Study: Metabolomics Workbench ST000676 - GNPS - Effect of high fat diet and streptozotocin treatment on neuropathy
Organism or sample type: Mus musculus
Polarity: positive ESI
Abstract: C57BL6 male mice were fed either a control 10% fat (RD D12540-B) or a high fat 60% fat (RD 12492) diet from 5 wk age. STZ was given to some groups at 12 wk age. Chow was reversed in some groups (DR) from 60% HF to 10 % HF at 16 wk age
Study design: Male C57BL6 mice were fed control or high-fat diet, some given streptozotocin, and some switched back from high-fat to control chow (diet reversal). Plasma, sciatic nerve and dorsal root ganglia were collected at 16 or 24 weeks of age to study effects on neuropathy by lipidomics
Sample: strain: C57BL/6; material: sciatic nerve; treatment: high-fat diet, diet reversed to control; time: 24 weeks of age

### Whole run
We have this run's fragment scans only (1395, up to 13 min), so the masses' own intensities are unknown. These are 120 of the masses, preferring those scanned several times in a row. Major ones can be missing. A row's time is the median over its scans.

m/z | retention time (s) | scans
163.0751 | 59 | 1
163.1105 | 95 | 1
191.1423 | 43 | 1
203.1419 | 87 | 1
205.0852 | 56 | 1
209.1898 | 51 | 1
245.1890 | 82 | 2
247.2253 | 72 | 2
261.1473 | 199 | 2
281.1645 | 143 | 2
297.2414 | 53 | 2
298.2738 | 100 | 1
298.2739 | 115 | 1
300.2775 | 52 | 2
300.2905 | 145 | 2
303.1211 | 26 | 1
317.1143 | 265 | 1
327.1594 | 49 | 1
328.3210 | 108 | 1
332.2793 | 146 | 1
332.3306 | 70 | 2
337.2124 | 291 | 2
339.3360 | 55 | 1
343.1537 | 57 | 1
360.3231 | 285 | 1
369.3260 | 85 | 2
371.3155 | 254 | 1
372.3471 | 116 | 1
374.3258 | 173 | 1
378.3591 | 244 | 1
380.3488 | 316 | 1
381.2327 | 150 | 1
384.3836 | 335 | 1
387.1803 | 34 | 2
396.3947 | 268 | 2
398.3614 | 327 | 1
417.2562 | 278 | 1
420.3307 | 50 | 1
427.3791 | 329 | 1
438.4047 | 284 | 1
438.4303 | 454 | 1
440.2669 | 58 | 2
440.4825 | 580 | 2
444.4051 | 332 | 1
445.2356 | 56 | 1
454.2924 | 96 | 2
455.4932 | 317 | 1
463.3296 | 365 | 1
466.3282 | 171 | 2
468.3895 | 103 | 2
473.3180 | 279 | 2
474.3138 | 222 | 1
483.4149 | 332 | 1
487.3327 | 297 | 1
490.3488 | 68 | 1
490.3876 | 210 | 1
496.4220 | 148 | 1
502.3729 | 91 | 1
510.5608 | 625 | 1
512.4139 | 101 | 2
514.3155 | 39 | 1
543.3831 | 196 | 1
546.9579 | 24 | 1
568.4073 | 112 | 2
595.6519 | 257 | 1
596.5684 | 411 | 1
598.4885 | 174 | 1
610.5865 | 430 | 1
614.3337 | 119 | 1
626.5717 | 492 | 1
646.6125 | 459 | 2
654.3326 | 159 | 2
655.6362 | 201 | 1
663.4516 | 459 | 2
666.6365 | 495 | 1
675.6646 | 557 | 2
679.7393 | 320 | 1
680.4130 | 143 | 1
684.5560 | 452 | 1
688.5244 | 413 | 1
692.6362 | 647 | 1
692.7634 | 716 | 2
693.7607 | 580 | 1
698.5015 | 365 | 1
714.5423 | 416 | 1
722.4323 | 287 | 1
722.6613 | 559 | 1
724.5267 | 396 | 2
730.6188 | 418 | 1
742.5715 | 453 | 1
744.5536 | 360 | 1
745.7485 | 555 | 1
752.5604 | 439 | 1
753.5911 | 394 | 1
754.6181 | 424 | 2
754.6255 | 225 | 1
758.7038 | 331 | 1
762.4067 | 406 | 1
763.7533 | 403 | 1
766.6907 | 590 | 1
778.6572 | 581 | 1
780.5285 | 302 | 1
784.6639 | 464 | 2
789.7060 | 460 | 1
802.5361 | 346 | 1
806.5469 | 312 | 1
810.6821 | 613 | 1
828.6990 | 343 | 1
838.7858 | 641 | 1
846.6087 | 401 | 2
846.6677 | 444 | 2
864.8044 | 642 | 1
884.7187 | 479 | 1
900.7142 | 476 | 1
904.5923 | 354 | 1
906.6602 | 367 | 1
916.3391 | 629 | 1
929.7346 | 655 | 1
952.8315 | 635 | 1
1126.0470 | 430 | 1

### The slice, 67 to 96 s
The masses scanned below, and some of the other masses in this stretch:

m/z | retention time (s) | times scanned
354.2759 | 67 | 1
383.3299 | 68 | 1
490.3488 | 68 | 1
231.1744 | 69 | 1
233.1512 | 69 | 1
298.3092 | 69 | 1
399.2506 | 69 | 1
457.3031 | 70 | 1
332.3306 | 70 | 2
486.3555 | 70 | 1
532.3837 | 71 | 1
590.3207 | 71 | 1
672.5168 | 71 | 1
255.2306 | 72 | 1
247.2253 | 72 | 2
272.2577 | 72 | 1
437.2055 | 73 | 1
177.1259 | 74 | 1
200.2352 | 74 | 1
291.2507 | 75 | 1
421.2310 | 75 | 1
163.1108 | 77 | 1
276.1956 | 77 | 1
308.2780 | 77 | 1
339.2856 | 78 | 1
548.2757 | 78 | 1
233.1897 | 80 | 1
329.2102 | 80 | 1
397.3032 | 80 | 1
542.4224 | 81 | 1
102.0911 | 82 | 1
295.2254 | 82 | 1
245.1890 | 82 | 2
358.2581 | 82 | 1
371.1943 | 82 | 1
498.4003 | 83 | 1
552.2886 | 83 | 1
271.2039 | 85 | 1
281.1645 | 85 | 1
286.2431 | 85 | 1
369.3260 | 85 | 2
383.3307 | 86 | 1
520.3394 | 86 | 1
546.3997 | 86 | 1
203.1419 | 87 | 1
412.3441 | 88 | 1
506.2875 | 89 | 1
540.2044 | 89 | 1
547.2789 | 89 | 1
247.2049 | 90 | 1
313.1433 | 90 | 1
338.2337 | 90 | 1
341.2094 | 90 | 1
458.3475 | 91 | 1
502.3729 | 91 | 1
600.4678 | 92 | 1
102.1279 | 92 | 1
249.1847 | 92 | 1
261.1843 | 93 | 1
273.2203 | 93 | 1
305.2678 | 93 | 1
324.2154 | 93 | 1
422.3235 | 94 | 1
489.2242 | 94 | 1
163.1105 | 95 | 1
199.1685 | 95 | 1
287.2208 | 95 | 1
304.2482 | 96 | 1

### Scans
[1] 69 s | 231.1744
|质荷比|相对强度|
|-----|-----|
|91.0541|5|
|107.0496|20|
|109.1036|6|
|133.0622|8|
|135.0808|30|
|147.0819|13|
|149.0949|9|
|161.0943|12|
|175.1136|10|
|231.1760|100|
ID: Small ions: 135.0808 C9H11O+, 107.0496 C7H7O+, 91.0541 C7H7+. Formula: undetermined. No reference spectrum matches.

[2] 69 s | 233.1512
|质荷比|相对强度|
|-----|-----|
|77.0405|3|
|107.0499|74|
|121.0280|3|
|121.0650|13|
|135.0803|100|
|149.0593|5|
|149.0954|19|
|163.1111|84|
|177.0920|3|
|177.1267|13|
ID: Candidate ion formulas, none certain: C13H22NaO2+ 0.26. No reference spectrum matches.

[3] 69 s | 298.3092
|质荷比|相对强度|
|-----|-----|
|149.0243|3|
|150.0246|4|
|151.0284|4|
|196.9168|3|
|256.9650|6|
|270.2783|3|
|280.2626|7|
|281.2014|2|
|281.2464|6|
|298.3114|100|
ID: Tentative composition C19H40NO+.

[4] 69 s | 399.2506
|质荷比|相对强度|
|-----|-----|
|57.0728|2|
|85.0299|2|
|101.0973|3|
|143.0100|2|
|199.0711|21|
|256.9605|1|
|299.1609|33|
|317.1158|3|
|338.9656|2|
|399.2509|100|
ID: Neutral formula C18H39O7P ([M+H]+); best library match Tri(butoxyethyl)phosphate, SMILES CCCCOCCOP(=O)(OCCOCCCC)OCCOCCCC. The isomer CCCCOC(C)OP(=O)(OC(C)OCCCC)OC(C)OCCCC fits about as well. Belongs to Organic acids and derivatives > Organic phosphoric acids and derivatives.
Annotated peaks:
  399.2509 C18H40O7P+ precursor
  299.1609 C12H28O6P+
  143.0100 C2H8O5P+

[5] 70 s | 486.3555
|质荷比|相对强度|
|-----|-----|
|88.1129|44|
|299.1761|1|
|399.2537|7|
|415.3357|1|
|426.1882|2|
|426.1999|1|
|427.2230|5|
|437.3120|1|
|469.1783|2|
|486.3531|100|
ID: Small ions: 88.1129 C5H14N+. Candidate ion formulas, none certain: C30H48NO4+ 0.19. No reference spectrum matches.

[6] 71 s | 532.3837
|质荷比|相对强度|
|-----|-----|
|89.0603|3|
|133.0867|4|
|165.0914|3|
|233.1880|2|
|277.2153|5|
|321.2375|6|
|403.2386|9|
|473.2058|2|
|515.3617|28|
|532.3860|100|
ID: Composition C28H54NO8+; not identified further. A better scan would help confirm this.

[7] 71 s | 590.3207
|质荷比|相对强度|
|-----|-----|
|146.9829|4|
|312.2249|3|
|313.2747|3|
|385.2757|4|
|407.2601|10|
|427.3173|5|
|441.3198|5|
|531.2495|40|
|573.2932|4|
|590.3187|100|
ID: A weak lead: LPC 22:6, C30H50NO7P, [M+Na]+.
Annotated peaks:
  590.3187 C30H50NNaO7P+ precursor
  573.2932 C30H47NaO7P+
  531.2495 C27H41NaO7P+
  313.2747 C19H37O3+

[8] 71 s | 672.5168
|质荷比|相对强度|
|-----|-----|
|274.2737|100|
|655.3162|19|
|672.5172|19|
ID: Candidate ion formulas, none certain: C41H70NO6+ 0.11. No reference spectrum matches.

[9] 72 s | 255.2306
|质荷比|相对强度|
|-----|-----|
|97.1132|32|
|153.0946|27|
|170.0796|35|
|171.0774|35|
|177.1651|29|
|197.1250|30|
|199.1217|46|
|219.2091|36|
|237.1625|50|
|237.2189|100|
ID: Mass differences fit H2O to 237.2189, 2 H2O to 219.2091. Formula: undetermined. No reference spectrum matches.

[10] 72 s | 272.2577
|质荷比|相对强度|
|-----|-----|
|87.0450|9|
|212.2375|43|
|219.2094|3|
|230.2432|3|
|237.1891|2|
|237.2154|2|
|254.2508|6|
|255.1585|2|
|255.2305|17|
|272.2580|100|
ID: Composition C16H34NO2+; not identified further. A better scan would help confirm this.
Annotated peaks:
  272.2580 C16H34NO2+ precursor
  255.2305 C16H31O2+
  219.2094 C16H27+
  212.2375 C14H30N+

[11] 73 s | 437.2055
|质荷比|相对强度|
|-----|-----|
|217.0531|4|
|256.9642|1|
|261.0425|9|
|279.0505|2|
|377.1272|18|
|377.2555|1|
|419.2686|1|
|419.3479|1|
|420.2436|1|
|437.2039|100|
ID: Elutes with scan 4, and the two masses fit one molecule, C18H39O7P, as [M+H]+ there and [M+K]+ here. From this scan alone: Candidate ion formulas, none certain: C25H29N2O5+ 0.10. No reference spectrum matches.

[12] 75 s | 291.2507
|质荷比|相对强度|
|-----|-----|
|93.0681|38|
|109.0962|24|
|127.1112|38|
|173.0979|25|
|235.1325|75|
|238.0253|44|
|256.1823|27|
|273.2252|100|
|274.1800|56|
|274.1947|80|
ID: Formula: undetermined. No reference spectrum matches.

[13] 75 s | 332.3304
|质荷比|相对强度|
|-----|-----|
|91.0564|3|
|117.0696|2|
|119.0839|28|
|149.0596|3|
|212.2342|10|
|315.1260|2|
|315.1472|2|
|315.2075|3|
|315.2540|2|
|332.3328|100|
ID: Composition C23H42N+; not identified further. A better scan would help confirm this.

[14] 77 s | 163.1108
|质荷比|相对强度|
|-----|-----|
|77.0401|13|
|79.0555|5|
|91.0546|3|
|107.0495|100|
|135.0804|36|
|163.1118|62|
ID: Composition C11H15O+; not identified further.
Annotated peaks:
  163.1118 C11H15O+ precursor
  135.0804 C9H11O+
  107.0495 C7H7O+

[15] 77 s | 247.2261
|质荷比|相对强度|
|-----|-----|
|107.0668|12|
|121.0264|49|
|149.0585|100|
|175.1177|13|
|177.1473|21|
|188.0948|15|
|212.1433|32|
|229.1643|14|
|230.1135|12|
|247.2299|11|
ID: Formula: undetermined. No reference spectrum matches.

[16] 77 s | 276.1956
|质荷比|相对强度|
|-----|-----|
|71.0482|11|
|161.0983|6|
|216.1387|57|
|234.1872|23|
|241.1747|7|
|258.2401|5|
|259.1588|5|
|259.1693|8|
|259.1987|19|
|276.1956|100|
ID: Ion C17H26NO2+, likely [M+H]+ of C17H25NO2; structure open.
Annotated peaks:
  276.1956 C17H26NO2+ precursor
  259.1693 C17H23O2+
  216.1387 C14H18NO+
  71.0482 C4H7O+

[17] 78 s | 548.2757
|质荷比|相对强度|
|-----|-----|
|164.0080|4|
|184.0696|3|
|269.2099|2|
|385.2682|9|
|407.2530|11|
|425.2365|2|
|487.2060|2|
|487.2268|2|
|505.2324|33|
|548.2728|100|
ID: Composition C27H44NNaO7P+; not identified further. Class: Glycerophospholipids.
Annotated peaks:
  548.2728 C27H44NNaO7P+ precursor
  505.2324 C25H39NaO7P+
  164.0080 C2H8NNaO4P+

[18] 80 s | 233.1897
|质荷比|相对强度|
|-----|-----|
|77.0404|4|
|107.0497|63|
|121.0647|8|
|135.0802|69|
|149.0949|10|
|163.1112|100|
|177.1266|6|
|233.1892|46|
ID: Composition C16H25O+; not identified further.
Annotated peaks:
  233.1892 C16H25O+ precursor
  177.1266 C12H17O+
  163.1112 C11H15O+
  135.0802 C9H11O+
  121.0647 C8H9O+
  107.0497 C7H7O+

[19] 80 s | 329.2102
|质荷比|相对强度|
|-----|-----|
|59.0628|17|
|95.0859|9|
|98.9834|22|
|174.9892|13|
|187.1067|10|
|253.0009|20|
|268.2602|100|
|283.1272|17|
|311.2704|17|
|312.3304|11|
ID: Small ions: 95.0859 C7H11+. Formula: undetermined. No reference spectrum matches.

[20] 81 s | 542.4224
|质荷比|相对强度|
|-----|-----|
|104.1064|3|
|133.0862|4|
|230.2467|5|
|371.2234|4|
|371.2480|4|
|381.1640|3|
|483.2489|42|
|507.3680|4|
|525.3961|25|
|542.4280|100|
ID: Tentative composition C27H60NO9+. A better scan would help confirm this.

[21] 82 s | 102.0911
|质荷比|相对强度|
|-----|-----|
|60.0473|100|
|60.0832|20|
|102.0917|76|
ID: Tentative composition C5H12NO+.

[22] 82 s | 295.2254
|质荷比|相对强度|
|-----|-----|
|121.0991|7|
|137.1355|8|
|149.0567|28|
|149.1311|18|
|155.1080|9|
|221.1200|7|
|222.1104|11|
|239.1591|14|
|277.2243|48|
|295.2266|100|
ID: Formula: undetermined. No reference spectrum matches.

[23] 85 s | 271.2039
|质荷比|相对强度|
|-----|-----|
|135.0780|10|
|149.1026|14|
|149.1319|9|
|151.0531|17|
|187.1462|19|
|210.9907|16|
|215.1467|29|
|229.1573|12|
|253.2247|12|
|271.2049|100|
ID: Tentative composition C19H27O+. A better scan would help confirm this.

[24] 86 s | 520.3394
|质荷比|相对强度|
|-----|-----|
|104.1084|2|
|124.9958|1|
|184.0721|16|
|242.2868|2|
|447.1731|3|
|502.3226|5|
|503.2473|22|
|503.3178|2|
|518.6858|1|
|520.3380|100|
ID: Composition C26H51NO7P+; not identified further. A better scan would help confirm this.

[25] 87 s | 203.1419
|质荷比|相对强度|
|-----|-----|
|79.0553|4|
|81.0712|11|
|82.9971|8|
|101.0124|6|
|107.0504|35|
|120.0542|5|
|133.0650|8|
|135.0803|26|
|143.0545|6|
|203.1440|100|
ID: Tentative composition C14H19O+. A better scan would help confirm this.

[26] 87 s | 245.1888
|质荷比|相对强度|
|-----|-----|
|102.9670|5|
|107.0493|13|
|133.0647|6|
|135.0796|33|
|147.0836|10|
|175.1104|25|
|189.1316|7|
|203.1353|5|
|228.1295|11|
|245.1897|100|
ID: Small ions: 107.0493 C7H7O+. Formula: undetermined. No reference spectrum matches.

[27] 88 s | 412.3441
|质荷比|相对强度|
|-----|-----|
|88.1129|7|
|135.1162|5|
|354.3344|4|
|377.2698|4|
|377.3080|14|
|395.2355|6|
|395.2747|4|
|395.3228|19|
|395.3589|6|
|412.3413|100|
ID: Mass differences fit H2O + NH3 to 377.3080. Small ions: 135.1162 C10H15+, 88.1129 C5H14N+. Formula: undetermined. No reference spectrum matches.

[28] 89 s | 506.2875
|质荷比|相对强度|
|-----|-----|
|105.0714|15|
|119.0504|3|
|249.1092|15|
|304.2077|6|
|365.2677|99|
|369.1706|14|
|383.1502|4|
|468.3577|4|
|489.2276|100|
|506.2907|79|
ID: Tentative composition C24H45NO8P+. Another ion of the same compound would help confirm this.

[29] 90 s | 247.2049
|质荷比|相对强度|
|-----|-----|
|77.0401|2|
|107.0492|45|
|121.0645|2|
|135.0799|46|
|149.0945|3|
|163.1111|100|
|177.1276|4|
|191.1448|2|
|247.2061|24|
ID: Tentative composition C17H27O+.
Annotated peaks:
  247.2061 C17H27O+ precursor
  177.1276 C12H17O+
  163.1111 C11H15O+
  135.0799 C9H11O+
  107.0492 C7H7O+

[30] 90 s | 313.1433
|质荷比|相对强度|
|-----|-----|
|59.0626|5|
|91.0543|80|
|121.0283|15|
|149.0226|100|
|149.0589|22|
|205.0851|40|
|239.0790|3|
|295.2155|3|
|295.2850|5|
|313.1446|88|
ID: [M+H]+ of C19H20O4; probably Benzyl butyl phthalate, CCCCOC(=O)c1ccccc1C(=O)OCc1ccccc1 or a near isomer. Class: Benzene and substituted derivatives.
Annotated peaks:
  313.1446 C19H21O4+ precursor
  205.0851 C12H13O3+
  149.0589 C9H9O2+
  149.0226 C8H5O3+
  121.0283 C7H5O2+
  91.0543 C7H7+

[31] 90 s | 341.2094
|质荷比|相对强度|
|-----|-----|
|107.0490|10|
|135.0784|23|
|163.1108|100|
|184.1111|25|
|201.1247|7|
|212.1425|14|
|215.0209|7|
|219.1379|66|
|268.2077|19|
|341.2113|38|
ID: Tentative composition C22H29O3+. A better scan would help confirm this.
Annotated peaks:
  341.2113 C22H29O3+ precursor
  219.1379 C14H19O2+
  163.1108 C11H15O+
  107.0490 C7H7O+

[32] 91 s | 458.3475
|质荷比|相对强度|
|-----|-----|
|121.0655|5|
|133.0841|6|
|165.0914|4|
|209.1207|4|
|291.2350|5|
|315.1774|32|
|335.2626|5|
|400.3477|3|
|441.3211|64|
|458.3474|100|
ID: Ion C25H48NO6+, likely [M+NH4]+ of C25H44O6; structure open. A better scan would help confirm this.
Annotated peaks:
  458.3474 C25H48NO6+ precursor
  441.3211 C25H45O6+
  165.0914 C10H13O2+
  121.0655 C8H9O+
Chance of each structure for C25H44O6 [M+NH4]+:
  0.14 CCCCCCCCCc1ccc(OCCOCCOCCOCCOCCO)cc1
  0.05 CCCCCCC(C)(C)c1ccc(OCCOCCOCCOCCOCCO)cc1
  0.81 something else

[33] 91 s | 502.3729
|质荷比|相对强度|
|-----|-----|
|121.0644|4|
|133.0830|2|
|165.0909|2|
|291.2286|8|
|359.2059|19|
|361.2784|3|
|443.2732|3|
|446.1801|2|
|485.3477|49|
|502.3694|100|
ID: Mass differences fit NH3 to 485.3477. Formula: undetermined. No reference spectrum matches.

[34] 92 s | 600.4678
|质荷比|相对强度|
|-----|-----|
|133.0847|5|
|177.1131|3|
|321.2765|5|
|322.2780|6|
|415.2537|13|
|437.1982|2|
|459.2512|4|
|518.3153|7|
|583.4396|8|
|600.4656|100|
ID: Composition C30H66NO10+; not identified further. A better scan would help confirm this.

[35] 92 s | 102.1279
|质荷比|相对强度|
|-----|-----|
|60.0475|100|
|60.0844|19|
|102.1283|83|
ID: Tentative composition C6H16N+.

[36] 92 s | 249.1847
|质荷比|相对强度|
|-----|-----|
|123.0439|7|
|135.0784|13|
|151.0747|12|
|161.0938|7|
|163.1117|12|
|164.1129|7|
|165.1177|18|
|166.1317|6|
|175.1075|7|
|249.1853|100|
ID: Tentative composition C16H25O2+.

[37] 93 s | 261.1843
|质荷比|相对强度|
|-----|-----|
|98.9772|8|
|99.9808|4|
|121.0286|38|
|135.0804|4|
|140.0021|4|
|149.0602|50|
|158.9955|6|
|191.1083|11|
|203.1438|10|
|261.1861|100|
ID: Composition C17H25O2+; not identified further.
Annotated peaks:
  261.1861 C17H25O2+ precursor
  203.1438 C14H19O+
  149.0602 C9H9O2+
  135.0804 C9H11O+
  121.0286 C7H5O2+

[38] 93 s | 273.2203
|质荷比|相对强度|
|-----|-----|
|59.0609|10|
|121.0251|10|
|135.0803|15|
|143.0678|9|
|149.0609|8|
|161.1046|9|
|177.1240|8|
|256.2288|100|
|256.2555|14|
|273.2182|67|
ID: Tentative composition C19H29O+. A better scan would help confirm this.

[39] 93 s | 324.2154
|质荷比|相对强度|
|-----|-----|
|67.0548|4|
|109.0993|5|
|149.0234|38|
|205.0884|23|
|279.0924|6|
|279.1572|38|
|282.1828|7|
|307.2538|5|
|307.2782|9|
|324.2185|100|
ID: Tentative composition C18H30NO4+. A better scan would help confirm this.
Annotated peaks:
  324.2185 C18H30NO4+ precursor
  282.1828 C16H26O4+•
  279.1572 C16H23O4+
  149.0234 C8H5O3+
  67.0548 C5H7+

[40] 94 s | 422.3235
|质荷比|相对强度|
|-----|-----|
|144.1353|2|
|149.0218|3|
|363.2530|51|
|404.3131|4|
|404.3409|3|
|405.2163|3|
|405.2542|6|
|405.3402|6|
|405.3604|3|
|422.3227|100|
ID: Composition C23H45NNaO4+; not identified further. A better scan would help confirm this.

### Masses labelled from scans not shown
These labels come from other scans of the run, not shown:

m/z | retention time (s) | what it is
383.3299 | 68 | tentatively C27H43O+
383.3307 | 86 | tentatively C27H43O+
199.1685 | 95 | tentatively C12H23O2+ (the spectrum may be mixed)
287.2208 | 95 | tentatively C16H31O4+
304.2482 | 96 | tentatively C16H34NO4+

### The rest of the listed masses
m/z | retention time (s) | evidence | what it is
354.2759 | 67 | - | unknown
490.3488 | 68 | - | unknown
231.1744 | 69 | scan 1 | unknown
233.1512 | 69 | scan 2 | unknown
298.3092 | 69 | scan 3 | tentatively C19H40NO+
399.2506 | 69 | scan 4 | putatively Tri(butoxyethyl)phosphate or an isomer, C18H39O7P [M+H]+, usually a lab contaminant
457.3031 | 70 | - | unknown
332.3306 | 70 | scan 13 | probably C23H42N+
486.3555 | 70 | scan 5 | unknown
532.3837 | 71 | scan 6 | probably C28H54NO8+
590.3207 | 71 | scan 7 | tentatively LPC 22:6, C30H50NO7P [M+Na]+
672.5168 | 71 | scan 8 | unknown
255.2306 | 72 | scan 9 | unknown
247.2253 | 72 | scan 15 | unknown
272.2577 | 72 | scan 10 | probably C16H34NO2+
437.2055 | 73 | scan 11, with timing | probably [M+K]+ of the molecule that gives 399.2506 (putatively Tri(butoxyethyl)phosphate or an isomer), usually a lab contaminant
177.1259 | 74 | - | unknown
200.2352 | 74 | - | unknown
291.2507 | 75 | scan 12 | unknown
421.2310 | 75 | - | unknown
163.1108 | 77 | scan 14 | C11H15O+
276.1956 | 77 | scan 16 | probably C17H25NO2 [M+H]+
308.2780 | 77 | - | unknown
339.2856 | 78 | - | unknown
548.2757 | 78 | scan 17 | C27H44NNaO7P+
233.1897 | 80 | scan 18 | C16H25O+
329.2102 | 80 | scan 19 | unknown
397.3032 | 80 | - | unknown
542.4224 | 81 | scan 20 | tentatively C27H60NO9+
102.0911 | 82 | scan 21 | tentatively C5H12NO+
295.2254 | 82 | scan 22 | unknown
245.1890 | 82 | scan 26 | unknown
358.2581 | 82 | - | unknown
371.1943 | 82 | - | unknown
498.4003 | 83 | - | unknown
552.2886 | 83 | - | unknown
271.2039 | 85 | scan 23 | tentatively C19H27O+
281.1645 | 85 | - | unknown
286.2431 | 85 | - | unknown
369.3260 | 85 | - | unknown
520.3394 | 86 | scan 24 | probably C26H51NO7P+
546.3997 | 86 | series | probably an ethoxylated polymer, in a series 44.026 Da apart in neutral mass
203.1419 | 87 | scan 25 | tentatively C14H19O+
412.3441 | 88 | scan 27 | unknown
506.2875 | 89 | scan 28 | tentatively C24H45NO8P+
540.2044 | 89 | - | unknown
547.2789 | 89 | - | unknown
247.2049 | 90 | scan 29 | tentatively C17H27O+
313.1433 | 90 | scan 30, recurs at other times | likely Benzyl butyl phthalate or an isomer, C19H20O4 [M+H]+, usually a lab contaminant (perhaps background, or a peak's tail)
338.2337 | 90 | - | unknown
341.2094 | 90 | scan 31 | tentatively C22H29O3+
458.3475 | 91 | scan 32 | probably C25H44O6 [M+NH4]+, in a PEG-type series, so probably a contaminant
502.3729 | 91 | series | probably an ethoxylated polymer, in a series 44.026 Da apart in neutral mass
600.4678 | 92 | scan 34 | probably C30H66NO10+
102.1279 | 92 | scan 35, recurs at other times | tentatively C6H16N+ (perhaps background, or a peak's tail)
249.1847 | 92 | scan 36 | tentatively C16H25O2+
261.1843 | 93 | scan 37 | C17H25O2+
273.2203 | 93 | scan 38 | tentatively C19H29O+
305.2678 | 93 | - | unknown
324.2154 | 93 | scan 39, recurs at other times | tentatively C18H30NO4+ (perhaps background, or a peak's tail)
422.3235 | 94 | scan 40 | probably C23H45NNaO4+
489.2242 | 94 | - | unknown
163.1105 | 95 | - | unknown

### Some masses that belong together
- At 69 s, 2 masses probably come from one molecule, putatively Tri(butoxyethyl)phosphate or an isomer (C18H39O7P), usually a lab contaminant: 399.2506 [M+H]+ and 437.2055 [M+K]+.